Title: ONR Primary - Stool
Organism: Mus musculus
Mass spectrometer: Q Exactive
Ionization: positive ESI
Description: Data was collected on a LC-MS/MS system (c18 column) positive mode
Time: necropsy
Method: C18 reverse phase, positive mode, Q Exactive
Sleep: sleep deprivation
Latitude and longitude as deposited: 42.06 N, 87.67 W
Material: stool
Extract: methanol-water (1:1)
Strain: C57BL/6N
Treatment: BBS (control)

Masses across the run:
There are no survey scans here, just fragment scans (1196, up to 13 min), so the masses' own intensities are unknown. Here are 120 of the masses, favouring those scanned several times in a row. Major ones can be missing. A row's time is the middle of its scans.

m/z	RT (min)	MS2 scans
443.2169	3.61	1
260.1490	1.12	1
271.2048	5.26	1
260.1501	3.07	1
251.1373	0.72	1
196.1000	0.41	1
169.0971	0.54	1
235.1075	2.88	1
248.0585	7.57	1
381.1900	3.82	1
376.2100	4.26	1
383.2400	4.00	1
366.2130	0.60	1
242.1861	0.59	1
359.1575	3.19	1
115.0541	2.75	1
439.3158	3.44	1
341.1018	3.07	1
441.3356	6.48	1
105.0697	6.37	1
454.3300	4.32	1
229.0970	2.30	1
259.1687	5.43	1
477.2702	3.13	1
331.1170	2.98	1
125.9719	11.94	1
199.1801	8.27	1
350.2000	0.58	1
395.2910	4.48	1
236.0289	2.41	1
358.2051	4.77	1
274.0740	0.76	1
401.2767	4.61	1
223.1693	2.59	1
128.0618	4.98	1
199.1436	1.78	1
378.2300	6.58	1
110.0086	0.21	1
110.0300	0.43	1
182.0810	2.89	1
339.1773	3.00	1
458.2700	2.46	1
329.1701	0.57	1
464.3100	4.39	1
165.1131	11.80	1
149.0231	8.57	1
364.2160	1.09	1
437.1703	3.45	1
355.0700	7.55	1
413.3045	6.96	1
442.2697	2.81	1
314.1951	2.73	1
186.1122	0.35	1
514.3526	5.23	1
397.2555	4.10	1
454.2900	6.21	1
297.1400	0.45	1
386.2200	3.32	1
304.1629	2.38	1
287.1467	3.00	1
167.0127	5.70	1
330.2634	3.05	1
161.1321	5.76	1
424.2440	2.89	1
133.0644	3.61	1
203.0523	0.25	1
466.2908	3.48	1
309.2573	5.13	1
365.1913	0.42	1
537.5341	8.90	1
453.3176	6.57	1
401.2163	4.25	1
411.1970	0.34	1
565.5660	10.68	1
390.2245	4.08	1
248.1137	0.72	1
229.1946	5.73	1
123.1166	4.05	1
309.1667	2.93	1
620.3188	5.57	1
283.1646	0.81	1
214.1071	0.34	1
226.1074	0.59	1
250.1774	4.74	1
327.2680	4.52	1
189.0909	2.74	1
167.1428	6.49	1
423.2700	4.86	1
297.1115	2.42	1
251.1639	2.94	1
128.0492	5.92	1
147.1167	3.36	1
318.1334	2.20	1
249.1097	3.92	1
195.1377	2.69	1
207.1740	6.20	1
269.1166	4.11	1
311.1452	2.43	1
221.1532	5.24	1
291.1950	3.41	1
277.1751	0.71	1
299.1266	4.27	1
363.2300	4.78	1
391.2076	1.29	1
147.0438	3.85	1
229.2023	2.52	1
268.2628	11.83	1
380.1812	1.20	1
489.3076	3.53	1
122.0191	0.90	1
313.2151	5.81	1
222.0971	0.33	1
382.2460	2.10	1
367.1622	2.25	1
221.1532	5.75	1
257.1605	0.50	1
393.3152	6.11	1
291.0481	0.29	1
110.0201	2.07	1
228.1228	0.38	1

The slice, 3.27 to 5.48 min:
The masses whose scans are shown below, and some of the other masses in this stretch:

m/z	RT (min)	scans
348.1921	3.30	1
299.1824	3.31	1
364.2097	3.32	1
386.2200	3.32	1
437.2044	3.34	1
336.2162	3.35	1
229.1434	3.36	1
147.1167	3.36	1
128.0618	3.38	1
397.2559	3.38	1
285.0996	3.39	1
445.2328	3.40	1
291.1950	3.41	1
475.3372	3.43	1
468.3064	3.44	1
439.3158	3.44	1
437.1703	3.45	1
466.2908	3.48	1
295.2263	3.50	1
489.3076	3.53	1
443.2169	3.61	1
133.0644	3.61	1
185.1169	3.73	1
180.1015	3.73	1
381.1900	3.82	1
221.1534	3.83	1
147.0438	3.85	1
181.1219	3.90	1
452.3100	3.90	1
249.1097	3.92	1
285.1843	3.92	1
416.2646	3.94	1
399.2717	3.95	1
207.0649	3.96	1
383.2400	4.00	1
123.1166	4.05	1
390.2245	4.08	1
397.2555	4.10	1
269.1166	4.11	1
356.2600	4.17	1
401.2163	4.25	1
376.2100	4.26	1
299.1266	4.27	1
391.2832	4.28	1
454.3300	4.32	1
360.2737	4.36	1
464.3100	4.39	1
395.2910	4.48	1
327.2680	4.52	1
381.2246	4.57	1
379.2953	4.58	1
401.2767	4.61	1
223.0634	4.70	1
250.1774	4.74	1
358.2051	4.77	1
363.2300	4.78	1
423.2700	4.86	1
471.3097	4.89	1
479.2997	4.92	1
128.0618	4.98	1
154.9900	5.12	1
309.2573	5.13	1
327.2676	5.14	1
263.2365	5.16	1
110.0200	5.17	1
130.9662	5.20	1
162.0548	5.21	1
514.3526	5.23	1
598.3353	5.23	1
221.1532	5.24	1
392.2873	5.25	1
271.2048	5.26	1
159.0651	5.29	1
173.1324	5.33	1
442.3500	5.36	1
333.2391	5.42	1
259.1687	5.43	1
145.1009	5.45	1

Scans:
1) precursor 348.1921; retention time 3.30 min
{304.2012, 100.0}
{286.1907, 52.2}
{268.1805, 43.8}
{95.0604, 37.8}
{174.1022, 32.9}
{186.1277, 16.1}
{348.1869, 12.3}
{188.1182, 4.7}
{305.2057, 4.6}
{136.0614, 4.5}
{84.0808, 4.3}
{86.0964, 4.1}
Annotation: Ranked ion formulas (unconfirmed): C18H26N3O4+, score 0.40. Low-mass fragments fit 174.1022 C10H12N3+, 95.0604 C5H7N2+.

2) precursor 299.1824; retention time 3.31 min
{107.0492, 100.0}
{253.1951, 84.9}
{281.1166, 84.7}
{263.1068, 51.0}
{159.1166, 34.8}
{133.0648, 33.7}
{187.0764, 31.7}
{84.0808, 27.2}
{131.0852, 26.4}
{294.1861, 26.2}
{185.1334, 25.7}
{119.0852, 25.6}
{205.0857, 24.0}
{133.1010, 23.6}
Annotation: Low-mass fragments fit 159.1166 C12H15+, 133.1010 C10H13+, 131.0852 C10H11+, 119.0852 C9H11+, 84.0808 C5H10N+. Commonly read as 84.0808 (lysine or pipecolate immonium), though other structures fit.

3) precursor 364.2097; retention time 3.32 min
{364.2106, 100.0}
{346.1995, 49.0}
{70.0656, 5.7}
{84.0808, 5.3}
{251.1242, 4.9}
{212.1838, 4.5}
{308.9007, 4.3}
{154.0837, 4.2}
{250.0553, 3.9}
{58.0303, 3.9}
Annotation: Ion C18H31NNaO5+, likely [M+Na]+ of C18H31NO5; structure open.
Assigned peaks: 70.0656 C4H8N+; 84.0808 C5H10N+; 154.0837 C6H13NNaO2+; 251.1242 C12H20NaO4+; 346.1995 C18H29NNaO4+; 364.2106 precursor

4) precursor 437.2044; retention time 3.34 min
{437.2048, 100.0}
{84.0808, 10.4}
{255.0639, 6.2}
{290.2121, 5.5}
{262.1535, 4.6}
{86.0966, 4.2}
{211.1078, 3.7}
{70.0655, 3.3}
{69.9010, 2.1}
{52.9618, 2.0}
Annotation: Ion C23H30N2NaO5+, likely [M+Na]+ of C23H30N2O5; structure open. Another ion of the same compound would help confirm this.
Assigned peaks: 70.0655 C4H8N+; 84.0808 C5H10N+; 86.0966 C5H12N+; 211.1078 C10H15N2O3+; 255.0639 C15H11O4+; 290.2121 C18H28NO2+; 437.2048 precursor

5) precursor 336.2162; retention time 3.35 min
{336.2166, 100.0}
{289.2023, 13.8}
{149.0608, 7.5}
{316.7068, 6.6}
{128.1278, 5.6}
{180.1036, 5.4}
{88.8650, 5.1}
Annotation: Composition C19H30NO4+; not identified further. A better scan would help confirm this.

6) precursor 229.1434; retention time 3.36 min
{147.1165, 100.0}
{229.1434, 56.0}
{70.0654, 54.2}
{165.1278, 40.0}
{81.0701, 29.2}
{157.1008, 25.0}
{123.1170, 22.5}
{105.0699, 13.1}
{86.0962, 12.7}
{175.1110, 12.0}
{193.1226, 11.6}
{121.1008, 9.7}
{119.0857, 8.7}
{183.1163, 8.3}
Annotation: Mass differences fit 2 H2O to 193.1226, 3 H2O to 175.1110, CH2O2 + H2O to 165.1278. Low-mass fragments fit 165.1278 C11H17O+, 123.1170 C9H15+, 121.1008 C9H13+, 86.0962 C5H12N+, 81.0701 C6H9+, 70.0654 C4H8N+. Commonly read as 70.0654 (proline immonium), though other structures fit.

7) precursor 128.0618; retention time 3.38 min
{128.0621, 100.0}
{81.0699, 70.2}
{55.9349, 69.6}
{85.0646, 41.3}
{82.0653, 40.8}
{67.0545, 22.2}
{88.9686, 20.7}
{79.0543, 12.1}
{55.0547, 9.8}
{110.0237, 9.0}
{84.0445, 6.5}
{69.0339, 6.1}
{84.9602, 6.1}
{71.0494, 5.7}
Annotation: Low-mass fragments fit 67.0545 C5H7+.

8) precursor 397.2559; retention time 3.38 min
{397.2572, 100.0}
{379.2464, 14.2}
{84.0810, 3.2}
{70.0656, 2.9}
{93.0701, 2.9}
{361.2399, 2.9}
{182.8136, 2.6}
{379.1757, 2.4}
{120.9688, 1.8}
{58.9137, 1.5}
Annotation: Mass differences fit H2O to 379.2464. Low-mass fragments fit 93.0701 C7H9+, 84.0810 C5H10N+, 70.0656 C4H8N+. Commonly read as 84.0810 (lysine or pipecolate immonium), 70.0656 (proline immonium), though other structures fit.

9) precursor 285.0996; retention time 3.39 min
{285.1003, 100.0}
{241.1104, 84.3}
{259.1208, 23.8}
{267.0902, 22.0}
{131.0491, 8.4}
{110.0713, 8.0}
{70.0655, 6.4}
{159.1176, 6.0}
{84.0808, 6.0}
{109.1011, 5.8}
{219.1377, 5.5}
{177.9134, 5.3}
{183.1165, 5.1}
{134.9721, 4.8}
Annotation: Ranked ion formulas (unconfirmed): C12H18N2O4P+, score 0.90. The first would be C12H17N2O4P as [M+H]+. If C12H18N2O4P+: peaks explained: 267.0902 C12H16N2O3P+, 131.0491 C9H7O+, 109.1011 C8H13+, 84.0808 C5H10N+, 70.0655 C4H8N+. Mass differences fit H2O to 267.0902, CO2 to 241.1104.

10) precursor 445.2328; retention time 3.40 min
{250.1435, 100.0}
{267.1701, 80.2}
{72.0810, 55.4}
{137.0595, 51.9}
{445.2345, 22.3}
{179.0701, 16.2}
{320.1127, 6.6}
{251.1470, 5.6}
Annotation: [M+H]+ of C24H32N2O6; best candidate, uncertain: JBIR-94, COc1cc(CCC(=O)NCCCCNC(=O)CCc2ccc(O)c(OC)c2)ccc1O. Class: Phenols.
Assigned peaks: 72.0810 C4H10N+; 137.0595 C8H9O2+; 179.0701 C10H11O3+; 250.1435 C14H20NO3+; 267.1701 C14H23N2O3+; 320.1127 C16H18NO6+; 445.2345 precursor
Ranked candidates for C24H32N2O6 [M+H]+: JBIR-94, COc1cc(CCC(=O)NCCCCNC(=O)CCc2ccc(O)c(OC)c2)ccc1O, p=70%; other, p=30%

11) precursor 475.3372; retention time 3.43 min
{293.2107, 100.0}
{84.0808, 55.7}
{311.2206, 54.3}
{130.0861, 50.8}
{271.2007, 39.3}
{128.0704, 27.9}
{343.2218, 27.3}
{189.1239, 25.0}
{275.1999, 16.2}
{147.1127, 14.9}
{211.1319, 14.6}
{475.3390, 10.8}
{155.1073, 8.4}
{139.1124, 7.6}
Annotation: Best ion formula, uncertain: C24H47N2O7+.
Assigned peaks: 84.0808 C5H10N+; 128.0704 C6H10NO2+; 130.0861 C6H12NO2+; 139.1124 C9H15O+; 147.1127 C6H15N2O2+; 155.1073 C9H15O2+; 189.1239 C8H17N2O3+; 211.1319 C12H19O3+; 271.2007 C14H27N2O3+; 311.2206 C18H31O4+; 343.2218 C17H31N2O5+; 475.3390 precursor

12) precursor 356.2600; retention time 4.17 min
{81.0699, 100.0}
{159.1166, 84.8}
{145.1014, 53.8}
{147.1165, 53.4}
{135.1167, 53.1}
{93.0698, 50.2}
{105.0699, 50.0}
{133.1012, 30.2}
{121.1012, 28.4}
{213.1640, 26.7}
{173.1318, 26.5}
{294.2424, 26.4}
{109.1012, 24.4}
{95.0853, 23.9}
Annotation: Low-mass fragments fit 159.1166 C12H15+, 147.1165 C11H15+, 145.1014 C11H13+, 135.1167 C10H15+, 133.1012 C10H13+, 121.1012 C9H13+, 109.1012 C8H13+, 105.0699 C8H9+, 95.0853 C7H11+, 93.0698 C7H9+, 81.0699 C6H9+.

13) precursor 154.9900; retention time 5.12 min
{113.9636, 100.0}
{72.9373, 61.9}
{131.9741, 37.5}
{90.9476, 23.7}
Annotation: Likely inorganic or metal-containing ion.

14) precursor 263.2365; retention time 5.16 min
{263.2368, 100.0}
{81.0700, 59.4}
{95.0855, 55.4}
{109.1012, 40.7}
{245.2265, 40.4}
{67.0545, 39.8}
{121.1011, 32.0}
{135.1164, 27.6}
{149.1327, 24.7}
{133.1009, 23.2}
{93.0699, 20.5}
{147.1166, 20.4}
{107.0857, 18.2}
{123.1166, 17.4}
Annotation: Composition C18H31O+; not identified further. Class: Fatty Acyls.
Assigned peaks: 67.0545 C5H7+; 81.0700 C6H9+; 93.0699 C7H9+; 95.0855 C7H11+; 107.0857 C8H11+; 109.1012 C8H13+; 121.1011 C9H13+; 123.1166 C9H15+; 133.1009 C10H13+; 135.1164 C10H15+; 147.1166 C11H15+; 149.1327 C11H17+; 245.2265 C18H29+; 263.2368 precursor

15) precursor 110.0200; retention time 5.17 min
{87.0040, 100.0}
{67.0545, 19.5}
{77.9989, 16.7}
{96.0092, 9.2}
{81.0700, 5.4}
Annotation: Unassigned.

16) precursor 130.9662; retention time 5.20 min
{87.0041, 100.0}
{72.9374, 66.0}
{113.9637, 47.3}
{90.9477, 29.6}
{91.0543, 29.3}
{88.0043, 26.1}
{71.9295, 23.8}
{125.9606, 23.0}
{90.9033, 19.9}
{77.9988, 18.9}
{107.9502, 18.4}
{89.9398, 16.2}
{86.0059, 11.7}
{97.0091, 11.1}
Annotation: Likely inorganic or metal-containing ion.

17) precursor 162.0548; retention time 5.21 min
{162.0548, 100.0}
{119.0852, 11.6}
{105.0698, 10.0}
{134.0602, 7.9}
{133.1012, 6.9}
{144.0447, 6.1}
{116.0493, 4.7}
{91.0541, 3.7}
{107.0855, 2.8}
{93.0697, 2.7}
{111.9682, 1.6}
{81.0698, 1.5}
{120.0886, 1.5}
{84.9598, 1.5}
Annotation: Ion C9H8NO2+, likely [M+H]+ of C9H7NO2; structure open.

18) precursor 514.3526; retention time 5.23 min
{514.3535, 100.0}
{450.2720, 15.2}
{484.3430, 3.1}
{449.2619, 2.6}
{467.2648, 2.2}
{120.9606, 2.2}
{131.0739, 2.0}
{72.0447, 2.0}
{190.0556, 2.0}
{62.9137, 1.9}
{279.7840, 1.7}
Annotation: Mass differences fit CH2O to 484.3430. Low-mass fragments fit 72.0447 C3H6NO+.

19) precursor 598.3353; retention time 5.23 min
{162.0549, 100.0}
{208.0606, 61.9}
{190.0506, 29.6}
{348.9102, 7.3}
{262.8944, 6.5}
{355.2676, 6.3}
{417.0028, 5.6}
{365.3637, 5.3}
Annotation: Ranked ion formulas (unconfirmed): C32H49NNaO8+, score 0.15.

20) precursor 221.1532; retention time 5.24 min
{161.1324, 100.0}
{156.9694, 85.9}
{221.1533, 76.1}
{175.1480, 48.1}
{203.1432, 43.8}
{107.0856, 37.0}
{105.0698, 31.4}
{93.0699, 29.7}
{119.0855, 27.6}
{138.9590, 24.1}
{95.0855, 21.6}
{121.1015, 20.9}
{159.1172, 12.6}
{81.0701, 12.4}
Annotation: Ion C14H21O2+, likely [M+H]+ of C14H20O2; structure open.
Assigned peaks: 81.0701 C6H9+; 93.0699 C7H9+; 95.0855 C7H11+; 105.0698 C8H9+; 107.0856 C8H11+; 119.0855 C9H11+; 121.1015 C9H13+; 159.1172 C12H15+; 161.1324 C12H17+; 175.1480 C13H19+; 203.1432 C14H19O+; 221.1533 precursor

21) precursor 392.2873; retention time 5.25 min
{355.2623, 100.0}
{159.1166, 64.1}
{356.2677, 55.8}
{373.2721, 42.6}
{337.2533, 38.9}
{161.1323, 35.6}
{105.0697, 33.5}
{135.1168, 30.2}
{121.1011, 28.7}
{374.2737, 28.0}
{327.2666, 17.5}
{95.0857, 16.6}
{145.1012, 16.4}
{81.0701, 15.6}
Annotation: Likely 12-Ketolithocholic acid, CC(CCC(=O)O)C1CCC2C3CCC4CC(O)CCC4(C)C3CC(=O)C12C or a close isomer (C24H38O4, [M+H]+). Class: Steroids and steroid derivatives. The selected precursor is its M+1 isotope peak.

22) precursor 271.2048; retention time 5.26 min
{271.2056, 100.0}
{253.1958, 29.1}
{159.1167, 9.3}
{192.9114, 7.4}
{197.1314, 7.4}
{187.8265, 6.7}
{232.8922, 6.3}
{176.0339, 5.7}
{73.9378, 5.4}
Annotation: Composition C19H27O+; not identified further.
Assigned peaks: 159.1167 C12H15+; 197.1314 C15H17+; 253.1958 C19H25+; 271.2056 precursor

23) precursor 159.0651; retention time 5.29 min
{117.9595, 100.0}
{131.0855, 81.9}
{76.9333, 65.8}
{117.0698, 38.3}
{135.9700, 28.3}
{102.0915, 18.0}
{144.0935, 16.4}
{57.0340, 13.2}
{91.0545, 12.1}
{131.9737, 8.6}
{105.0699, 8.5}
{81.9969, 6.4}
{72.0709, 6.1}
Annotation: Likely inorganic or metal-containing ion. A better scan would help confirm this.

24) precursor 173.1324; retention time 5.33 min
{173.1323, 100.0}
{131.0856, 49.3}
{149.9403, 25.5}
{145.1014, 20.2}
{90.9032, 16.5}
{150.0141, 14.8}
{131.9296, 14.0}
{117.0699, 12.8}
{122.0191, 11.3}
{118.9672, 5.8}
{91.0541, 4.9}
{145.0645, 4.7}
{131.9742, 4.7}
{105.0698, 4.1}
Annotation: Composition C13H17+; not identified further.

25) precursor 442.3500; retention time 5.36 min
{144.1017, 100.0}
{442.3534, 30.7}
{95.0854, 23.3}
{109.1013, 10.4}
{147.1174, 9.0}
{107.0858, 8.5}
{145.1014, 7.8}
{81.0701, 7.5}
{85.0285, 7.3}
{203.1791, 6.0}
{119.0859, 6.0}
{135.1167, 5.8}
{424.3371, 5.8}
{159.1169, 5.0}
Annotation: Likely the lipid CAR 18:1;O (C25H47NO5, [M+H]+).
Assigned peaks: 81.0701 C6H9+; 85.0285 C4H5O2+; 95.0854 C7H11+; 107.0858 C8H11+; 109.1013 C8H13+; 119.0859 C9H11+; 135.1167 C10H15+; 144.1017 C7H14NO2+; 145.1014 C11H13+; 147.1174 C11H15+; 159.1169 C12H15+; 203.1791 C15H23+; 442.3534 precursor

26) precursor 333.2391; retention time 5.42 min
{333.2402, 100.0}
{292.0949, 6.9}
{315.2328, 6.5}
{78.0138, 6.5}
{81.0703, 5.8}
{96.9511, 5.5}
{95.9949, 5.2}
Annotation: Best ion formula, uncertain: C19H34NaO3+. A better scan would help confirm this.

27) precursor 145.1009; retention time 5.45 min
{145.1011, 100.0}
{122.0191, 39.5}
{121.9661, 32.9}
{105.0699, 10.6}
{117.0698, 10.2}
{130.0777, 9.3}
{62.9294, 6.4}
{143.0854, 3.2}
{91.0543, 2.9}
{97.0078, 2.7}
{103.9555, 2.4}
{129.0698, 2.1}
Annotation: Best ion formula, uncertain: C11H13+. Possibly formed in the source.

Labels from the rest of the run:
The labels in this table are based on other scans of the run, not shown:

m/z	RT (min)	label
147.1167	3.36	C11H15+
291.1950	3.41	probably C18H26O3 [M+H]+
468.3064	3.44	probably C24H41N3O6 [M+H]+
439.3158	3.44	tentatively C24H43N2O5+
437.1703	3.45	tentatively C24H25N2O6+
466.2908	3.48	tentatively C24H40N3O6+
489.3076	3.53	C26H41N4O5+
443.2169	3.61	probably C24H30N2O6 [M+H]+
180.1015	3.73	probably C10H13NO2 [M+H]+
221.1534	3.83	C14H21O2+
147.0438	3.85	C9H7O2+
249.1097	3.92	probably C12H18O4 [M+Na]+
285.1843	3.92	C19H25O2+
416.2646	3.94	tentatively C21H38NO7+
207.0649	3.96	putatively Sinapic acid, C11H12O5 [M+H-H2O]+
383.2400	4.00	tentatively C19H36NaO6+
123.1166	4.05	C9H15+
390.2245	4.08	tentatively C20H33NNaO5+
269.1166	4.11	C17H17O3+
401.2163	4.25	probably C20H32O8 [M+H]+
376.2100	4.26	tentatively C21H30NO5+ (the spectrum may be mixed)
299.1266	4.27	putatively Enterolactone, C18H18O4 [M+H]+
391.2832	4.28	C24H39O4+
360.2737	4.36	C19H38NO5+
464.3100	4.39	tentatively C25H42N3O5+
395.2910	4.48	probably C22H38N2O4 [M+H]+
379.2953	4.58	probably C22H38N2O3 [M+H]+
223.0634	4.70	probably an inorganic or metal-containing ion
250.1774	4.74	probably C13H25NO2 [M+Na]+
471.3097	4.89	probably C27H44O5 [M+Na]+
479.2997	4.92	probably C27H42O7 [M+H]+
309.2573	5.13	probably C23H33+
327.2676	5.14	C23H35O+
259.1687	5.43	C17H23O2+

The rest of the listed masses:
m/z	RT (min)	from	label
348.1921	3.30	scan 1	no label
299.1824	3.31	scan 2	no label
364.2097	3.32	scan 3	probably C18H31NO5 [M+Na]+
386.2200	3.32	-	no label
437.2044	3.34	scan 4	probably C23H30N2O5 [M+Na]+
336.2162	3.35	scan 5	probably C19H30NO4+
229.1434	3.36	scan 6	no label
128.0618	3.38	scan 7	no label
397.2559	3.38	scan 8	no label
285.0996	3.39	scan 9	no label
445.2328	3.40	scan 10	tentatively JBIR-94, C24H32N2O6 [M+H]+
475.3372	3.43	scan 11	tentatively C24H47N2O7+
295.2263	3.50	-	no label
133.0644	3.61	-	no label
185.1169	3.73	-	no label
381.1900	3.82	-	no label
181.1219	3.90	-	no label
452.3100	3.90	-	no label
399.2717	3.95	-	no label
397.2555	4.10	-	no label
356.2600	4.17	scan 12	no label
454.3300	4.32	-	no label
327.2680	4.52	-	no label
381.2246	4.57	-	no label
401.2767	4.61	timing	probably [M+Na]+ of the molecule that gives 379.2953 (C22H38N2O3)
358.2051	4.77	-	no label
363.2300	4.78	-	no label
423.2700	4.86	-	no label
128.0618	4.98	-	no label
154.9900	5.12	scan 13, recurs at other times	probably an inorganic or metal-containing ion (perhaps background, or a peak's tail)
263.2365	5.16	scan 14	C18H31O+
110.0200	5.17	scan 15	no label
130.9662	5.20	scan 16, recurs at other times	probably an inorganic or metal-containing ion (perhaps background, or a peak's tail)
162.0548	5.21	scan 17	probably C9H7NO2 [M+H]+
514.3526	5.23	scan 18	no label
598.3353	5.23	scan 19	no label
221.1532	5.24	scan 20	probably C14H20O2 [M+H]+
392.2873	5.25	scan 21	perhaps an isotope peak of C24H39O4+
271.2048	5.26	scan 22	C19H27O+
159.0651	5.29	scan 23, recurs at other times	probably an inorganic or metal-containing ion (perhaps background, or a peak's tail)
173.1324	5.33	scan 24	probably C13H17+
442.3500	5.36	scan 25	likely CAR 18:1;O, C25H47NO5 [M+H]+
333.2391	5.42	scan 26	tentatively C19H34NaO3+
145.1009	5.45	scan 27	tentatively C11H13+

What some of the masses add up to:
- At 4.58 min, 2 masses probably come from one molecule, C22H38N2O3: 379.2953 [M+H]+ and 401.2767 [M+Na]+.